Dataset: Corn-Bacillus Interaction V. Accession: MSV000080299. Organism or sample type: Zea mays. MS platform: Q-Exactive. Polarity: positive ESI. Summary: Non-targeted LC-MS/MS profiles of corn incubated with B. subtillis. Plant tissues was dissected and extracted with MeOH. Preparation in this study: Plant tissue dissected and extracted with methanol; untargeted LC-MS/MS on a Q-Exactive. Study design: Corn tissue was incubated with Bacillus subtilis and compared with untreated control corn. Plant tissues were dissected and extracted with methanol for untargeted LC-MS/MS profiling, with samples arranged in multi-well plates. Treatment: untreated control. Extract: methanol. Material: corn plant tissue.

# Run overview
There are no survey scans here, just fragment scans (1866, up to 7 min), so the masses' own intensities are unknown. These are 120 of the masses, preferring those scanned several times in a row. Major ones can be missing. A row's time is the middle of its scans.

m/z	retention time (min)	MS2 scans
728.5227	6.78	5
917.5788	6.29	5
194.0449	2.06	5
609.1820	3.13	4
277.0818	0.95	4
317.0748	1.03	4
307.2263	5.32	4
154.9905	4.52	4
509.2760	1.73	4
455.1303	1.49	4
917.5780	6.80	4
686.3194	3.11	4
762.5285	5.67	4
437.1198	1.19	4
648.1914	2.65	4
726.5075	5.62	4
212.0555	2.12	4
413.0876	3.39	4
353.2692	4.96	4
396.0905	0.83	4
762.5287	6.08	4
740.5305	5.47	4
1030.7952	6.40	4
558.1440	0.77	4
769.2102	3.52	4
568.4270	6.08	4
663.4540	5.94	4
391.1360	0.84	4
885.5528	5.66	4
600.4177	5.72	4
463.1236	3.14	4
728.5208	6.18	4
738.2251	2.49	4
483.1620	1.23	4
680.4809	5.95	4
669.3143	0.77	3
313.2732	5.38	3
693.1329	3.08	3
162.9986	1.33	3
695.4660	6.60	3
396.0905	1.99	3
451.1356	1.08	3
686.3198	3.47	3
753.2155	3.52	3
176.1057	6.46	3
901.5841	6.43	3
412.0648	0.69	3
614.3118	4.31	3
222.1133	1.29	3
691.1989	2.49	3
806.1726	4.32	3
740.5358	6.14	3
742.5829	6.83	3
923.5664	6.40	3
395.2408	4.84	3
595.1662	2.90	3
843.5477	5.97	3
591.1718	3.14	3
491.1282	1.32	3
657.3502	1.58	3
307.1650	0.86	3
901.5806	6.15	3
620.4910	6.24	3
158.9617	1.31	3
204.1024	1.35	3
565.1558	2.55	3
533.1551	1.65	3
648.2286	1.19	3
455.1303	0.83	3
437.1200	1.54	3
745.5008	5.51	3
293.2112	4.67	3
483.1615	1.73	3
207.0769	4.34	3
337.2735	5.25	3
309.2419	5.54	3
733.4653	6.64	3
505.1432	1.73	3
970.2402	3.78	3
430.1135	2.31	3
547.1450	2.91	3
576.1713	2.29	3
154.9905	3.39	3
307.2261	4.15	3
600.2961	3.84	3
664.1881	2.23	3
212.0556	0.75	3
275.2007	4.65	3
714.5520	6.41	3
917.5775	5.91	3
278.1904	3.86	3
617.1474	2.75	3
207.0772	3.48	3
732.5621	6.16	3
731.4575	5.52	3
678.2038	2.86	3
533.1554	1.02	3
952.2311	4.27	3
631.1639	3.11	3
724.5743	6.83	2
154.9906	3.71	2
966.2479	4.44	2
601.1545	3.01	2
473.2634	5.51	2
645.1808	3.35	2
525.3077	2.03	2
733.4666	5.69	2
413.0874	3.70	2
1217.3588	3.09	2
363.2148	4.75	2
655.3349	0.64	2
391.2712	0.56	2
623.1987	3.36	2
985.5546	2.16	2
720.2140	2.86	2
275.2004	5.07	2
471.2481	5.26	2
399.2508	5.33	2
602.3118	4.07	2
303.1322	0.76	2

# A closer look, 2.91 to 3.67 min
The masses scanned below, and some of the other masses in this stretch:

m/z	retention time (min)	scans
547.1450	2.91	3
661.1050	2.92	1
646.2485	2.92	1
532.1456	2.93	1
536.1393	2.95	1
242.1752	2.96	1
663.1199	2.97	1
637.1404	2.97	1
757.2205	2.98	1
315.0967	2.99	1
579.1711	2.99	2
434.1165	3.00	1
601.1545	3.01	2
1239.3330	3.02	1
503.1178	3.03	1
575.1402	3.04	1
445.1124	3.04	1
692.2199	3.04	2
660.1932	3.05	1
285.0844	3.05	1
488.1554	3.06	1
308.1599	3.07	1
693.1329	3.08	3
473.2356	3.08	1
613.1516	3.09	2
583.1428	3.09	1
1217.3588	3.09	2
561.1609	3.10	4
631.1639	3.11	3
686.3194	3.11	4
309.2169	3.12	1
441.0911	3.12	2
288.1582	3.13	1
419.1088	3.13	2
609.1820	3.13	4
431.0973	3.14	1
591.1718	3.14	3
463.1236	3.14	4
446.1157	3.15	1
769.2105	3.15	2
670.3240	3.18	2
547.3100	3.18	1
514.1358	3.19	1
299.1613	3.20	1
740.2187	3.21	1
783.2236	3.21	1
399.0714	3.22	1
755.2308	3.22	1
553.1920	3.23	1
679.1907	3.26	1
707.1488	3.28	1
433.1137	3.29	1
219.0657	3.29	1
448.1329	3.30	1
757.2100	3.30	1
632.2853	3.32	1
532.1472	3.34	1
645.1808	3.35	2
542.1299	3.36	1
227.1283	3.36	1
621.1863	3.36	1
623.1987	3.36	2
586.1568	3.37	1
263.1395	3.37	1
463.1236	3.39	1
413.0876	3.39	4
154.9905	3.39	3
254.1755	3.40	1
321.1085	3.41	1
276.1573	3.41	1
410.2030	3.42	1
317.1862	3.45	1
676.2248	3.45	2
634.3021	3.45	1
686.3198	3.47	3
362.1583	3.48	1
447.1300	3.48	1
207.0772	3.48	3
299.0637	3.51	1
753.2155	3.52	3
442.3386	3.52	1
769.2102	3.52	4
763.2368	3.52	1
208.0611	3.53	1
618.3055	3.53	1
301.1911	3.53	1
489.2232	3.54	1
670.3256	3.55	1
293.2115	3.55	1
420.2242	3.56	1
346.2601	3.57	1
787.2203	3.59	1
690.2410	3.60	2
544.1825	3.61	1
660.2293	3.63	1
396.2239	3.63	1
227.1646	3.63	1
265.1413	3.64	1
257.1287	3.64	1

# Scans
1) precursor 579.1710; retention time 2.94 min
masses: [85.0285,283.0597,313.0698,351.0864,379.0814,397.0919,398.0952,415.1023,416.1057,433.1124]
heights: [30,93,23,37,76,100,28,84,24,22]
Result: Likely isovitexin 2''-O-rhamnoside, CC1OC(OC2C(c3c(O)cc4oc(-c5ccc(O)cc5)cc(=O)c4c3O)OC(CO)C(O)C2O)C(O)C(O)C1O or a close isomer (C27H30O14, [M+H]+).
Peaks:
  85.0285 C4H5O2+
  283.0597 C16H11O5+
  313.0698 C17H13O6+
  351.0864 C20H15O6+
  397.0919 C21H17O8+
  415.1023 C21H19O9+
  433.1124 C21H21O10+

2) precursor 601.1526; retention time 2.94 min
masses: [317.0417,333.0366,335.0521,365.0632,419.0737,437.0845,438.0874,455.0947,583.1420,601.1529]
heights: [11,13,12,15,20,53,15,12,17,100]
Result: Comes out with scan 1, and the two masses fit one molecule, C27H30O14, as [M+H]+ there and [M+Na]+ here. Tentative: isovitexin 2''-O-rhamnoside (C27H30O14, [M+Na]+), C1(OC2OC(C)C(O)C(O)C2O)C(c2c(O)cc3oc(-c4ccc(O)cc4)cc(=O)c3c2O)OC(CO)C(O)C1O, or a close isomer. Belongs to Flavonoids.
Peaks:
  335.0521 C17H12NaO6+
  365.0632 C18H14NaO7+
  419.0737 C21H16NaO8+
  437.0845 C21H18NaO9+
  455.0947 C21H20NaO10+
  583.1420 C27H28NaO13+ loss of H2O
  601.1529 C27H30NaO14+ precursor

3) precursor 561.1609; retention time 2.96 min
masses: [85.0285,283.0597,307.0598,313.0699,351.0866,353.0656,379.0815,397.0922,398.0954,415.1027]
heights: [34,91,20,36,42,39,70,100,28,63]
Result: cassiaoccidentalin A, CC1OC(c2c(O)cc3oc(-c4ccc(O)cc4)cc(=O)c3c2O)C(OC2OC(C)C(O)C(O)C2O)C(=O)C1O or a close isomer (C27H28O13, [M+H]+).
Possible structures for C27H28O13 [M+H]+ (probability):
  cassiaoccidentalin A, CC1OC(c2c(O)cc3oc(-c4ccc(O)cc4)cc(=O)c3c2O)C(OC2OC(C)C(O)C(O)C2O)C(=O)C1O 0.17
  CC1OC(c2c(O)cc(O)c3c(=O)cc(-c4ccc(O)cc4)oc23)C(OC2OC(C)C(O)C(O)C2O)C(=O)C1O 0.04
  not listed 0.79
Peaks:
  85.0285 C4H5O2+
  283.0597 C16H11O5+
  307.0598 C18H11O5+
  313.0699 C17H13O6+
  351.0866 C20H15O6+
  353.0656 C19H13O7+
  379.0815 C21H15O7+
  397.0922 C21H17O8+
  415.1027 C21H19O9+

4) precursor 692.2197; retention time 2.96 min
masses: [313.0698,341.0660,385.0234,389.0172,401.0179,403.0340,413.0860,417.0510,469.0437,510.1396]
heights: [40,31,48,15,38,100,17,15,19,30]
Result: C32H38NO16+; most likely C32H37NO16 as [M+H]+. No structure assigned.
Peaks:
  313.0698 C17H13O6+
  341.0660 C18H13O7+
  385.0234 C11H13O15+
  403.0340 C11H15O16+
  413.0860 C21H17O9+
  417.0510 C12H17O16+
  510.1396 C26H24NO10+

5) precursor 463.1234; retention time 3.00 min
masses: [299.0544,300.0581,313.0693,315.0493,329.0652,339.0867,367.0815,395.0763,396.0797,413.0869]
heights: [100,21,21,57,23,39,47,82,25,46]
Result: Composition C22H23O11+; not identified further.
Peaks:
  299.0544 C16H11O6+
  313.0693 C17H13O6+
  315.0493 C16H11O7+
  329.0652 C17H13O7+
  339.0867 C19H15O6+
  367.0815 C20H15O7+
  395.0763 C21H15O8+
  413.0869 C21H17O9+

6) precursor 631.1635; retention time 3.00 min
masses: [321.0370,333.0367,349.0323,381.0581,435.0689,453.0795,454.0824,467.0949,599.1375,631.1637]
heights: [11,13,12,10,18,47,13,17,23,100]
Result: C28H32NaO15+; most likely C28H32O15 as [M+Na]+. No structure assigned.
Peaks:
  321.0370 C16H10NaO6+
  333.0367 C17H10NaO6+
  349.0323 C17H10NaO7+
  381.0581 C18H14NaO8+
  435.0689 C21H16NaO9+
  453.0795 C21H18NaO10+
  467.0949 C22H20NaO10+
  599.1375 C27H28NaO14+ loss of CH4O
  631.1637 C28H32NaO15+ precursor

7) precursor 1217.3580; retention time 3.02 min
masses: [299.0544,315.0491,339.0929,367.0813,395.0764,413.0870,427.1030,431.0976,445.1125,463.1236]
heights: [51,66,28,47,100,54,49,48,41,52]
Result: Composition C56H65O30+; not identified further.
Peaks:
  299.0544 C16H11O6+
  315.0491 C16H11O7+
  339.0929 C12H19O11+
  367.0813 C20H15O7+
  395.0764 C21H15O8+
  413.0870 C21H17O9+
  427.1030 C22H19O9+
  431.0976 C21H19O10+
  445.1125 C22H21O10+
  463.1236 C22H23O11+

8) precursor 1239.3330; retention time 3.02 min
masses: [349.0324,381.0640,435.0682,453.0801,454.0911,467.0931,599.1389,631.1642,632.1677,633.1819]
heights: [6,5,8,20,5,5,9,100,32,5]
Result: Tentative composition C56H64NaO30+. Much of the strong signal is not assigned to this ion.

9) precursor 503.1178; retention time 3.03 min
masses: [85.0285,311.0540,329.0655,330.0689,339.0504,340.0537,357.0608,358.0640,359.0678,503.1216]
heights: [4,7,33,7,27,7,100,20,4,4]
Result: C24H23O12+; most likely C24H22O12 as [M+H]+. No structure assigned.
Peaks:
  85.0285 C4H5O2+
  311.0540 C17H11O6+
  329.0655 C17H13O7+
  339.0504 C18H11O7+
  357.0608 C18H13O8+
  503.1216 C24H23O12+ precursor

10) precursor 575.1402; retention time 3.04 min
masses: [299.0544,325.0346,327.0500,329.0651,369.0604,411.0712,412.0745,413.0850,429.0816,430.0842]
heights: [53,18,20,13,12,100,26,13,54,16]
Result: C27H27O14+; most likely C27H26O14 as [M+H]+. No structure assigned. Likely class: Flavonoids.
Peaks:
  299.0544 C16H11O6+
  325.0346 C17H9O7+
  327.0500 C17H11O7+
  329.0651 C17H13O7+
  369.0604 C19H13O8+
  411.0712 C21H15O9+
  413.0850 C21H17O9+
  429.0816 C21H17O10+

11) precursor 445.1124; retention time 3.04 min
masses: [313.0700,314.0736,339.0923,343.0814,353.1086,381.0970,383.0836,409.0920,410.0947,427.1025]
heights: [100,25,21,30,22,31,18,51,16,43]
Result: C22H21O10+; most likely C22H20O10 as [M+H]+. No structure assigned. Likely class: Flavonoids.
Peaks:
  313.0700 C17H13O6+
  343.0814 C18H15O7+
  381.0970 C21H17O7+ loss of CH2O2 + H2O
  409.0920 C22H17O8+ loss of 2 H2O
  427.1025 C22H19O9+ loss of H2O

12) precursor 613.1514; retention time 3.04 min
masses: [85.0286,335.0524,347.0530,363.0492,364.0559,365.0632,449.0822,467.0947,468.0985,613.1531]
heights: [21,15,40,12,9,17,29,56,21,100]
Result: Tentatively 3'-O-Methylmaysin, COc1cc(-c2cc(=O)c3c(O)c(C4OC(C)C(=O)C(O)C4OC4OC(C)C(O)C(O)C4O)c(O)cc3o2)ccc1O or a related isomer (C28H30O14, [M+Na]+).
Peaks:
  85.0286 C4H5O2+
  335.0524 C17H12NaO6+
  347.0530 C18H12NaO6+
  364.0559 C18H13NaO7+•
  365.0632 C18H14NaO7+
  467.0947 C22H20NaO10+
  613.1531 C28H30NaO14+ precursor

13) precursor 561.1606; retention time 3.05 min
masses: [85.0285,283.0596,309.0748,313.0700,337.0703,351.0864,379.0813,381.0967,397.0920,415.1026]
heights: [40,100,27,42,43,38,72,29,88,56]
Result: cassiaoccidentalin A, CC1OC(c2c(O)cc3oc(-c4ccc(O)cc4)cc(=O)c3c2O)C(OC2OC(C)C(O)C(O)C2O)C(=O)C1O or a close isomer (C27H28O13, [M+H]+).
Possible structures for C27H28O13 [M+H]+ (probability):
  cassiaoccidentalin A, CC1OC(c2c(O)cc3oc(-c4ccc(O)cc4)cc(=O)c3c2O)C(OC2OC(C)C(O)C(O)C2O)C(=O)C1O 0.17
  CC1OC(c2c(O)cc(O)c3c(=O)cc(-c4ccc(O)cc4)oc23)C(OC2OC(C)C(O)C(O)C2O)C(=O)C1O 0.04
  not listed 0.79
Peaks:
  85.0285 C4H5O2+
  283.0596 C16H11O5+
  309.0748 C18H13O5+
  313.0700 C17H13O6+
  337.0703 C19H13O6+
  351.0864 C20H15O6+
  379.0813 C21H15O7+
  381.0967 C21H17O7+
  397.0920 C21H17O8+
  415.1026 C21H19O9+

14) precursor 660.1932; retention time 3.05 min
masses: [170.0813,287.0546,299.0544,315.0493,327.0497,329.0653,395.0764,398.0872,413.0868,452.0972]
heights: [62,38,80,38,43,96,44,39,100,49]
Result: Tentative composition C31H34NO15+. This ion alone may not settle the call.
Peaks:
  170.0813 C8H12NO3+
  287.0546 C15H11O6+
  299.0544 C16H11O6+
  315.0493 C16H11O7+
  327.0497 C17H11O7+
  329.0653 C17H13O7+
  395.0764 C21H15O8+
  398.0872 C20H16NO8+
  413.0868 C21H17O9+
  452.0972 C23H18NO9+

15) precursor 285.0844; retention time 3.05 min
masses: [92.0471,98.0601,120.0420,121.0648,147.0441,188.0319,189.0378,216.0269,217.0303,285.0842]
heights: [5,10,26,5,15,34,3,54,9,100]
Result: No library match. Formula candidates: C10H13N4O6+, score 0.13. By mass alone: 121.0648 C8H9O+, 98.0601 C5H8NO+.

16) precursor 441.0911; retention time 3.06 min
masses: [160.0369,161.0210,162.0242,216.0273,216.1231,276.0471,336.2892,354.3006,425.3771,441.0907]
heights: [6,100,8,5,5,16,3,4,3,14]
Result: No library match. Formula candidates: C19H18N2NaO9+, score 0.08.

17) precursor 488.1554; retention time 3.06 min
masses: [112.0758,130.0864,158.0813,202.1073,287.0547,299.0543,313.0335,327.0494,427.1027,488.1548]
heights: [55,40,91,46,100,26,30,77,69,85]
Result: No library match. Formula candidates: C24H26NO10+, score 0.84. If C24H26NO10+: fragment formulas: 427.1027 C22H19O9+, 327.0494 C17H11O7+, 313.0335 C16H9O7+, 299.0543 C16H11O6+, 287.0547 C15H11O6+, 202.1073 C9H16NO4+, 158.0813 C7H12NO3+.

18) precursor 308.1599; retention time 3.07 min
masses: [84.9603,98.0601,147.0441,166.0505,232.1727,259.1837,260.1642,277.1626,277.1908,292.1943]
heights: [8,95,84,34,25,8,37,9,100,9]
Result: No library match. No confident formula. By mass alone: 98.0601 C5H8NO+.

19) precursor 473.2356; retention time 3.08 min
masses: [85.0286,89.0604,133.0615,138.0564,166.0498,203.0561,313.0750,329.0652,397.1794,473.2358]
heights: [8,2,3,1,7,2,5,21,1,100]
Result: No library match. No confident formula. By mass alone: 89.0604 C4H9O2+, 85.0286 C4H5O2+.

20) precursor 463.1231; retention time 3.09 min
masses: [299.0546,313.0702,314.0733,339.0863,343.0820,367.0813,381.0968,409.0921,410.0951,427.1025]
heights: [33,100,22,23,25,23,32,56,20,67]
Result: Composition C22H23O11+; not identified further.
Peaks:
  299.0546 C16H11O6+
  313.0702 C17H13O6+
  339.0863 C19H15O6+
  343.0820 C18H15O7+
  367.0813 C20H15O7+
  381.0968 C21H17O7+
  409.0921 C22H17O8+ loss of 3 H2O
  427.1025 C22H19O9+ loss of 2 H2O

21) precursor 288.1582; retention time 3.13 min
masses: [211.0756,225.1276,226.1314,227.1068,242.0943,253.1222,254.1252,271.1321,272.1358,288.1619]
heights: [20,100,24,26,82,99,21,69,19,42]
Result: Tentative composition C17H22NO3+.
Peaks:
  211.0756 C14H11O2+
  225.1276 C16H17O+ loss of CH5NO2
  227.1068 C15H15O2+ loss of C2H7NO
  242.0943 C15H14O3+•
  253.1222 C17H17O2+ loss of H2O + NH3
  271.1321 C17H19O3+ loss of NH3
  288.1619 C17H22NO3+ precursor

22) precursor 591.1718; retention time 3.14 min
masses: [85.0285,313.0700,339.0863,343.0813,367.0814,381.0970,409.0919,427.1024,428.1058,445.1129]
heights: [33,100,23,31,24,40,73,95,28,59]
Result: Elutes with scan 12, and the two masses fit one molecule, C28H30O14, as [M+Na]+ there and [M+H]+ here. That would make the ion C28H31O14+.
Possible structures for C28H30O14 [M+H]+ (probability):
  COc1cc(-c2cc(=O)c3c(O)c(C4OC(C)C(O)C(=O)C4OC4OC(C)C(O)C(O)C4O)c(O)cc3o2)ccc1O (in silico) 0.13
  not listed 0.87
Peaks:
  85.0285 C4H5O2+
  313.0700 C17H13O6+
  339.0863 C19H15O6+
  343.0813 C18H15O7+
  367.0814 C20H15O7+
  381.0970 C21H17O7+
  409.0919 C22H17O8+
  427.1024 C22H19O9+
  445.1129 C22H21O10+

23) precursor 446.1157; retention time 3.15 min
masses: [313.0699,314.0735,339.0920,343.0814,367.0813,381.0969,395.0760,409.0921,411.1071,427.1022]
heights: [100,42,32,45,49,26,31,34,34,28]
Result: Tentative composition C22H21O10+. What was isolated is the M+1 isotope of that ion.

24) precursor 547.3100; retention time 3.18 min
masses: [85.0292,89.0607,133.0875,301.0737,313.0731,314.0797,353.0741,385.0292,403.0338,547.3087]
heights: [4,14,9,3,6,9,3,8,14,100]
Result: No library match. No confident formula. By mass alone: 85.0292 C4H5O2+.

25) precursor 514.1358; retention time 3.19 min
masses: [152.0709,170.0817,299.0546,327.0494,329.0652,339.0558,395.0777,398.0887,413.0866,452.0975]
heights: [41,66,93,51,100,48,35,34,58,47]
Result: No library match. Formula candidates: C20H29NNaO11S+, score 0.10. By mass alone: 170.0817 C8H12NO3+, 152.0709 C8H10NO2+.

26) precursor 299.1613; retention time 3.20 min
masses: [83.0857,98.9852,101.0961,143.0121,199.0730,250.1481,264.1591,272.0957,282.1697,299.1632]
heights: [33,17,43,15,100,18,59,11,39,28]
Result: Likely Bis(2-butoxyethyl) hydrogen phosphate, CCCCOCCOP(=O)(O)OCCOCCCC or a close isomer (C12H27O6P, [M+H]+). Likely class: Organic phosphoric acids and derivatives.
Possible structures for C12H27O6P [M+H]+ (probability):
  Bis(2-butoxyethyl) hydrogen phosphate, CCCCOCCOP(=O)(O)OCCOCCCC 0.43
  bis(3-propoxypropyl) hydrogen phosphate, CCCOCCCOP(=O)(O)OCCCOCCC 0.08
  bis(1-butoxyethyl) hydrogen phosphate, CCCCOC(C)OP(=O)(O)OC(C)OCCCC 0.04
  not listed 0.45
Peaks:
  83.0857 C6H11+
  98.9852 H4O4P+
  101.0961 C6H13O+
  199.0730 C6H16O5P+
  299.1632 C12H28O6P+ precursor

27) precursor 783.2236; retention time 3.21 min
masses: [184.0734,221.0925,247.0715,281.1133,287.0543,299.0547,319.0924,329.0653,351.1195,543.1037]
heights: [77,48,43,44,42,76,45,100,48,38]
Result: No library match. No confident formula.

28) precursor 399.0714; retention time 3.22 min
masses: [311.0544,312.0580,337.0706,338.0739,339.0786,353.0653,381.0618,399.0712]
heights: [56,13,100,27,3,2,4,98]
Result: Formula only (level 4): C17H14F3N2O4P, [M+H]+.

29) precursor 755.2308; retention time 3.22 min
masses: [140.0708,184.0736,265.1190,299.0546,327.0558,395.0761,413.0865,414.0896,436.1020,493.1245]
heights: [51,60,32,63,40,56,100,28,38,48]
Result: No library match. Formula candidates: C36H39N2O16+, score 0.14. By mass alone: 140.0708 C7H10NO2+.

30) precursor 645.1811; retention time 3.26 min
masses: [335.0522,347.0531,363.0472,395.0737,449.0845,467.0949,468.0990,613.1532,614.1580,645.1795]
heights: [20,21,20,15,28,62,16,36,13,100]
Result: C29H34NaO15+; most likely C29H34O15 as [M+Na]+. No structure assigned. Likely class: Flavonoids.
Peaks:
  335.0522 C17H12NaO6+
  347.0531 C18H12NaO6+
  363.0472 C18H12NaO7+
  395.0737 C19H16NaO8+
  449.0845 C22H18NaO9+
  467.0949 C22H20NaO10+
  613.1532 C28H30NaO14+ loss of CH4O
  645.1795 C29H34NaO15+ precursor

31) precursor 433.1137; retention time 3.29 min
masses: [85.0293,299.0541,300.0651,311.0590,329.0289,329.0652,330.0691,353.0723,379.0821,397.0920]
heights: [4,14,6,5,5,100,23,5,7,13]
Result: Composition C21H21O10+; not identified further.
Peaks:
  299.0541 C16H11O6+
  329.0289 C16H9O8+
  329.0652 C17H13O7+
  379.0821 C21H15O7+ loss of 3 H2O
  397.0920 C21H17O8+ loss of 2 H2O

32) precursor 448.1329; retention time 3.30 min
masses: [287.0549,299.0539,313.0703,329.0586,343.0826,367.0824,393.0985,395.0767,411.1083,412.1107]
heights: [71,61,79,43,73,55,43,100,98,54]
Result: Tentative composition C22H23O10+. What was isolated is the M+1 isotope of that ion.

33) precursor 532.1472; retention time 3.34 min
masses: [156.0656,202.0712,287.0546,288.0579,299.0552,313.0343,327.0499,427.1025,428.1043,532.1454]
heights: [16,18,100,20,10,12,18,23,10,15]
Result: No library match. No confident formula. By mass alone: 156.0656 C7H10NO3+.

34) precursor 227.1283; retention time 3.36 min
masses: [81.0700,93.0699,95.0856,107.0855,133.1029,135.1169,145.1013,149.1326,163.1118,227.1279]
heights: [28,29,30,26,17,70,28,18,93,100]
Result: C12H19O4+; most likely C12H18O4 as [M+H]+. No structure assigned.
Peaks:
  81.0700 C6H9+
  93.0699 C7H9+
  95.0856 C7H11+
  107.0855 C8H11+
  135.1169 C10H15+ loss of C2H4O4
  145.1013 C11H13+
  149.1326 C11H17+ loss of CH2O4
  163.1118 C11H15O+ loss of CH2O2 + H2O
  227.1279 C12H19O4+ precursor

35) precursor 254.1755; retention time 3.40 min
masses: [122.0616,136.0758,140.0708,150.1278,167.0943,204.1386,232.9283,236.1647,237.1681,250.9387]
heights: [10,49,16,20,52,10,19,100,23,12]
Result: C14H24NO3+; most likely C14H23NO3 as [M+H]+. No structure assigned.
Peaks:
  136.0758 C8H10NO+
  140.0708 C7H10NO2+
  150.1278 C10H16N+
  167.0943 C9H13NO2+•
  204.1386 C13H18NO+
  236.1647 C14H22NO2+ loss of H2O

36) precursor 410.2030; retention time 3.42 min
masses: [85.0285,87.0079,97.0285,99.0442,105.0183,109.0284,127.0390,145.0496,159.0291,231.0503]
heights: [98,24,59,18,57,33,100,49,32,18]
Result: C17H32NO10+; most likely C17H28O10 as [M+NH4]+. No structure assigned.
Possible structures for C17H28O10 [M+NH4]+ (probability):
  CCCCCCCC(=O)OC1OC(COC(=O)CC(=O)O)C(O)C(O)C1O (in silico) 0.19
  not listed 0.81
Peaks:
  85.0285 C4H5O2+
  87.0079 C3H3O3+
  97.0285 C5H5O2+
  99.0442 C5H7O2+
  105.0183 C3H5O4+
  109.0284 C6H5O2+
  127.0390 C6H7O3+
  145.0496 C6H9O4+
  159.0291 C6H7O5+

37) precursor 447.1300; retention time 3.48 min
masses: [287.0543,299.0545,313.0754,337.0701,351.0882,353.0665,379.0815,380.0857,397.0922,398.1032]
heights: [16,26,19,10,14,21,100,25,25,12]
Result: C22H23O10+; most likely C22H22O10 as [M+H]+. No structure assigned.
Peaks:
  287.0543 C15H11O6+
  299.0545 C16H11O6+
  337.0701 C19H13O6+
  351.0882 C20H15O6+
  353.0665 C19H13O7+
  379.0815 C21H15O7+
  397.0922 C21H17O8+

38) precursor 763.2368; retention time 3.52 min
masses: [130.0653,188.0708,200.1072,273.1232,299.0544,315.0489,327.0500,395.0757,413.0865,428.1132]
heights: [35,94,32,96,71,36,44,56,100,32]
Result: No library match. No confident formula. By mass alone: 130.0653 C9H8N+. Possible markers: 130.0653 (indole methylene).

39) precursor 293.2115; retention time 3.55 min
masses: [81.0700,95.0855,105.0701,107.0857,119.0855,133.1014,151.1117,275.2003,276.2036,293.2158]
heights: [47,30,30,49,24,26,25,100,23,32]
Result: Composition C18H29O3+; not identified further. Likely class: Fatty Acyls.
Peaks:
  81.0700 C6H9+
  95.0855 C7H11+
  105.0701 C8H9+
  107.0857 C8H11+
  119.0855 C9H11+
  133.1014 C10H13+
  151.1117 C10H15O+
  275.2003 C18H27O2+ loss of H2O

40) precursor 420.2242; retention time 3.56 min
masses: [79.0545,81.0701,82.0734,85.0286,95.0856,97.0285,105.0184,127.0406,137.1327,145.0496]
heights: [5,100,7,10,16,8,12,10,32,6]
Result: C19H34NO9+; most likely C19H30O9 as [M+NH4]+. No structure assigned.
Possible structures for C19H30O9 [M+NH4]+ (probability):
  C=CC(C)(CCC=C(C)C)OC1OC(COC(=O)CC(=O)O)C(O)C(O)C1O 0.44
  CC(C)=CCCC(C)=CCOC1OC(COC(=O)CC(=O)O)C(O)C(O)C1O 0.33
  not listed 0.23
Peaks:
  79.0545 C6H7+
  81.0701 C6H9+
  85.0286 C4H5O2+
  95.0856 C7H11+
  97.0285 C5H5O2+
  105.0184 C3H5O4+
  137.1327 C10H17+
  145.0496 C6H9O4+

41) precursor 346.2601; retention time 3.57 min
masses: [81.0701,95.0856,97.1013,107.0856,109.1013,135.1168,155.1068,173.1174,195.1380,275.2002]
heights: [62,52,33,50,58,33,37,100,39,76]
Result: C18H36NO5+; most likely C18H32O5 as [M+NH4]+. No structure assigned. Likely class: Fatty Acyls.
Peaks:
  81.0701 C6H9+
  95.0856 C7H11+
  97.1013 C7H13+
  107.0856 C8H11+
  109.1013 C8H13+
  135.1168 C10H15+
  155.1068 C9H15O2+
  173.1174 C9H17O3+
  275.2002 C18H27O2+

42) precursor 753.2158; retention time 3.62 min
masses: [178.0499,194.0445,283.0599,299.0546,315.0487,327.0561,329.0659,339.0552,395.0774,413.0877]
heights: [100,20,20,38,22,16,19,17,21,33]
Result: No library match. Formula candidates: C36H37N2O16+, score 0.12.

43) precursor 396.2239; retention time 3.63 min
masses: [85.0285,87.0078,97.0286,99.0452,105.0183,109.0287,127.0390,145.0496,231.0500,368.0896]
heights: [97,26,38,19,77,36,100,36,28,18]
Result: C17H34NO9+; most likely C17H30O9 as [M+NH4]+. No structure assigned.
Possible structures for C17H30O9 [M+NH4]+ (probability):
  CCCCCCCCOC1OC(COC(=O)CC(=O)O)C(O)C(O)C1O (in silico) 0.17
  not listed 0.83
Peaks:
  85.0285 C4H5O2+
  87.0078 C3H3O3+
  97.0286 C5H5O2+
  105.0183 C3H5O4+
  109.0287 C6H5O2+
  127.0390 C6H7O3+
  145.0496 C6H9O4+

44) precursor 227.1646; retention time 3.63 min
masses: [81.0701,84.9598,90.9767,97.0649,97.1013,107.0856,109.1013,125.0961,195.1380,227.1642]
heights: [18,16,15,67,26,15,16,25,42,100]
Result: Composition C13H23O3+; not identified further. Likely class: Fatty Acyls.
Peaks:
  81.0701 C6H9+
  97.0649 C6H9O+
  97.1013 C7H13+
  107.0856 C8H11+
  109.1013 C8H13+
  125.0961 C8H13O+
  195.1380 C12H19O2+ loss of CH4O
  227.1642 C13H23O3+ precursor

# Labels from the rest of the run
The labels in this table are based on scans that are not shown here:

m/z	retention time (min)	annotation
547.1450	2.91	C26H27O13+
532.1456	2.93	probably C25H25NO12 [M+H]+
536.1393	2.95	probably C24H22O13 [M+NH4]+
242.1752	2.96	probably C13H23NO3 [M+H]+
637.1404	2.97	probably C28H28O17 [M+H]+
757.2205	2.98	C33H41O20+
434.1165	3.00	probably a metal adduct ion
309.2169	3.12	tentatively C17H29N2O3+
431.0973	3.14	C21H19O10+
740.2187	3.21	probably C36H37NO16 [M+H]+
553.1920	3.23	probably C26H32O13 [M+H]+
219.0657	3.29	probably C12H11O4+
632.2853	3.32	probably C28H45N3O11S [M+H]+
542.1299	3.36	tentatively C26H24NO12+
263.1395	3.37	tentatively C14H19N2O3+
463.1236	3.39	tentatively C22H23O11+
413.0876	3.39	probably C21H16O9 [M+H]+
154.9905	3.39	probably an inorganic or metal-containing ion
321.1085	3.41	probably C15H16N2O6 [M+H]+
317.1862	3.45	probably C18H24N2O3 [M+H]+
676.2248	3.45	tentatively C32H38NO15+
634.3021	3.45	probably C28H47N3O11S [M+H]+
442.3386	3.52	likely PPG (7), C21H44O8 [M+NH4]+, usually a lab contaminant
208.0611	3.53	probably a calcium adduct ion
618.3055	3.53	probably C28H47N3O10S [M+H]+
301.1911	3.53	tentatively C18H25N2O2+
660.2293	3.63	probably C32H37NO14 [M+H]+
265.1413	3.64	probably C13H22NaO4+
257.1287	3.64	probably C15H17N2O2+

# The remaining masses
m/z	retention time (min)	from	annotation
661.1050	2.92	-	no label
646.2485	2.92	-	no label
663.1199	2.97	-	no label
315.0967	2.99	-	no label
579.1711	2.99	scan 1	likely isovitexin 2''-O-rhamnoside or an isomer, C27H30O14 [M+H]+
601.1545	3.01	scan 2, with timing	probably [M+Na]+ of the molecule that gives 579.1711 (likely isovitexin 2''-O-rhamnoside or an isomer)
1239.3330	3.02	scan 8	tentatively C56H64NaO30+ (the spectrum may be mixed)
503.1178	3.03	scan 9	probably C24H22O12 [M+H]+
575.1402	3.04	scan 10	probably C27H26O14 [M+H]+
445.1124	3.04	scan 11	probably C22H20O10 [M+H]+
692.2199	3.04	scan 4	probably C32H37NO16 [M+H]+
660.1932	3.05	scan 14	tentatively C31H34NO15+
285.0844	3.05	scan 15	no label
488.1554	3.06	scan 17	no label
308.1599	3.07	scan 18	no label
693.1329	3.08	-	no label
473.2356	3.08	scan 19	no label
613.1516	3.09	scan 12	tentatively 3'-O-Methylmaysin or an isomer, C28H30O14 [M+Na]+
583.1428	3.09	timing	probably [M+Na]+ of the molecule that gives 561.1609 (cassiaoccidentalin A or an isomer)
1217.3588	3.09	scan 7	C56H65O30+
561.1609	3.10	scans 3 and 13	cassiaoccidentalin A or an isomer, C27H28O13 [M+H]+
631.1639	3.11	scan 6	probably C28H32O15 [M+Na]+
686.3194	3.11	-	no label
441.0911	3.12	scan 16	no label
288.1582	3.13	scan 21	tentatively C17H22NO3+
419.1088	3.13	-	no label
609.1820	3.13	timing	probably [M+H]+ of the molecule that gives 631.1639 (C28H32O15)
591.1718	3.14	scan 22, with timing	probably [M+H]+ of the molecule that gives 613.1516 (tentatively 3'-O-Methylmaysin or an isomer)
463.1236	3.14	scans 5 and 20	C22H23O11+
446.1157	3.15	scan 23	perhaps an isotope peak of C22H21O10+
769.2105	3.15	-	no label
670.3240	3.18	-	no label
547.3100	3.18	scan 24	no label
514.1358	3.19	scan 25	no label
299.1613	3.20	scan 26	likely Bis(2-butoxyethyl) hydrogen phosphate or an isomer, C12H27O6P [M+H]+, usually a lab contaminant
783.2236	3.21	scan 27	no label
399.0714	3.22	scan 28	probably C17H14F3N2O4P [M+H]+
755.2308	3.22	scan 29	no label
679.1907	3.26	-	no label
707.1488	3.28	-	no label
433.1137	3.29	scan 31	C21H21O10+
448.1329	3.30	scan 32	perhaps an isotope peak of C22H23O10+
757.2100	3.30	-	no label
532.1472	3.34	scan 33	no label
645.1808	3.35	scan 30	probably C29H34O15 [M+Na]+
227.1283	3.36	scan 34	probably C12H18O4 [M+H]+
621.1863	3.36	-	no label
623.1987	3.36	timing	probably [M+H]+ of the molecule that gives 645.1808 (C29H34O15)
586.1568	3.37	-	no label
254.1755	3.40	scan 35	probably C14H23NO3 [M+H]+
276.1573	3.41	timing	probably [M+Na]+ of the molecule that gives 254.1755 (C14H23NO3)
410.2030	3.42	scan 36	probably C17H28O10 [M+NH4]+
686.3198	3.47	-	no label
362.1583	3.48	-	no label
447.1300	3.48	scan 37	probably C22H22O10 [M+H]+
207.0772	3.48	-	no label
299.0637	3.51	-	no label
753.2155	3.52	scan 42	no label
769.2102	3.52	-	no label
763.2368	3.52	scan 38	no label
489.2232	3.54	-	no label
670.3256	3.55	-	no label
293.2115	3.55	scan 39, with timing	probably [M+H-2H2O]+ of the molecule that gives 346.2601 (C18H32O5)
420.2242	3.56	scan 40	probably C19H30O9 [M+NH4]+
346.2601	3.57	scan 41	probably C18H32O5 [M+NH4]+
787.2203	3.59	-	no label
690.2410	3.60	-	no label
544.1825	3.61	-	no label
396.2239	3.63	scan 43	probably C17H30O9 [M+NH4]+
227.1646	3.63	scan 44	C13H23O3+

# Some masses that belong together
- At 2.99 min, 2 masses probably come from one molecule, likely isovitexin 2''-O-rhamnoside or an isomer (C27H30O14): 579.1711 [M+H]+ and 601.1545 [M+Na]+.
- At 3.09 min, 2 masses probably come from one molecule, tentatively 3'-O-Methylmaysin or an isomer (C28H30O14): 613.1516 [M+Na]+ and 591.1718 [M+H]+.
- At 3.10 min, 2 masses probably come from one molecule, cassiaoccidentalin A or an isomer (C27H28O13): 561.1609 [M+H]+ and 583.1428 [M+Na]+.
- At 3.11 min, 2 masses probably come from one molecule, C28H32O15: 631.1639 [M+Na]+ and 609.1820 [M+H]+.
- At 3.35 min, 2 masses probably come from one molecule, C29H34O15: 645.1808 [M+Na]+ and 623.1987 [M+H]+.
- At 3.40 min, 2 masses probably come from one molecule, C14H23NO3: 254.1755 [M+H]+ and 276.1573 [M+Na]+.
- At 3.57 min, 2 masses probably come from one molecule, C18H32O5: 346.2601 [M+NH4]+ and 293.2115 [M+H-2H2O]+.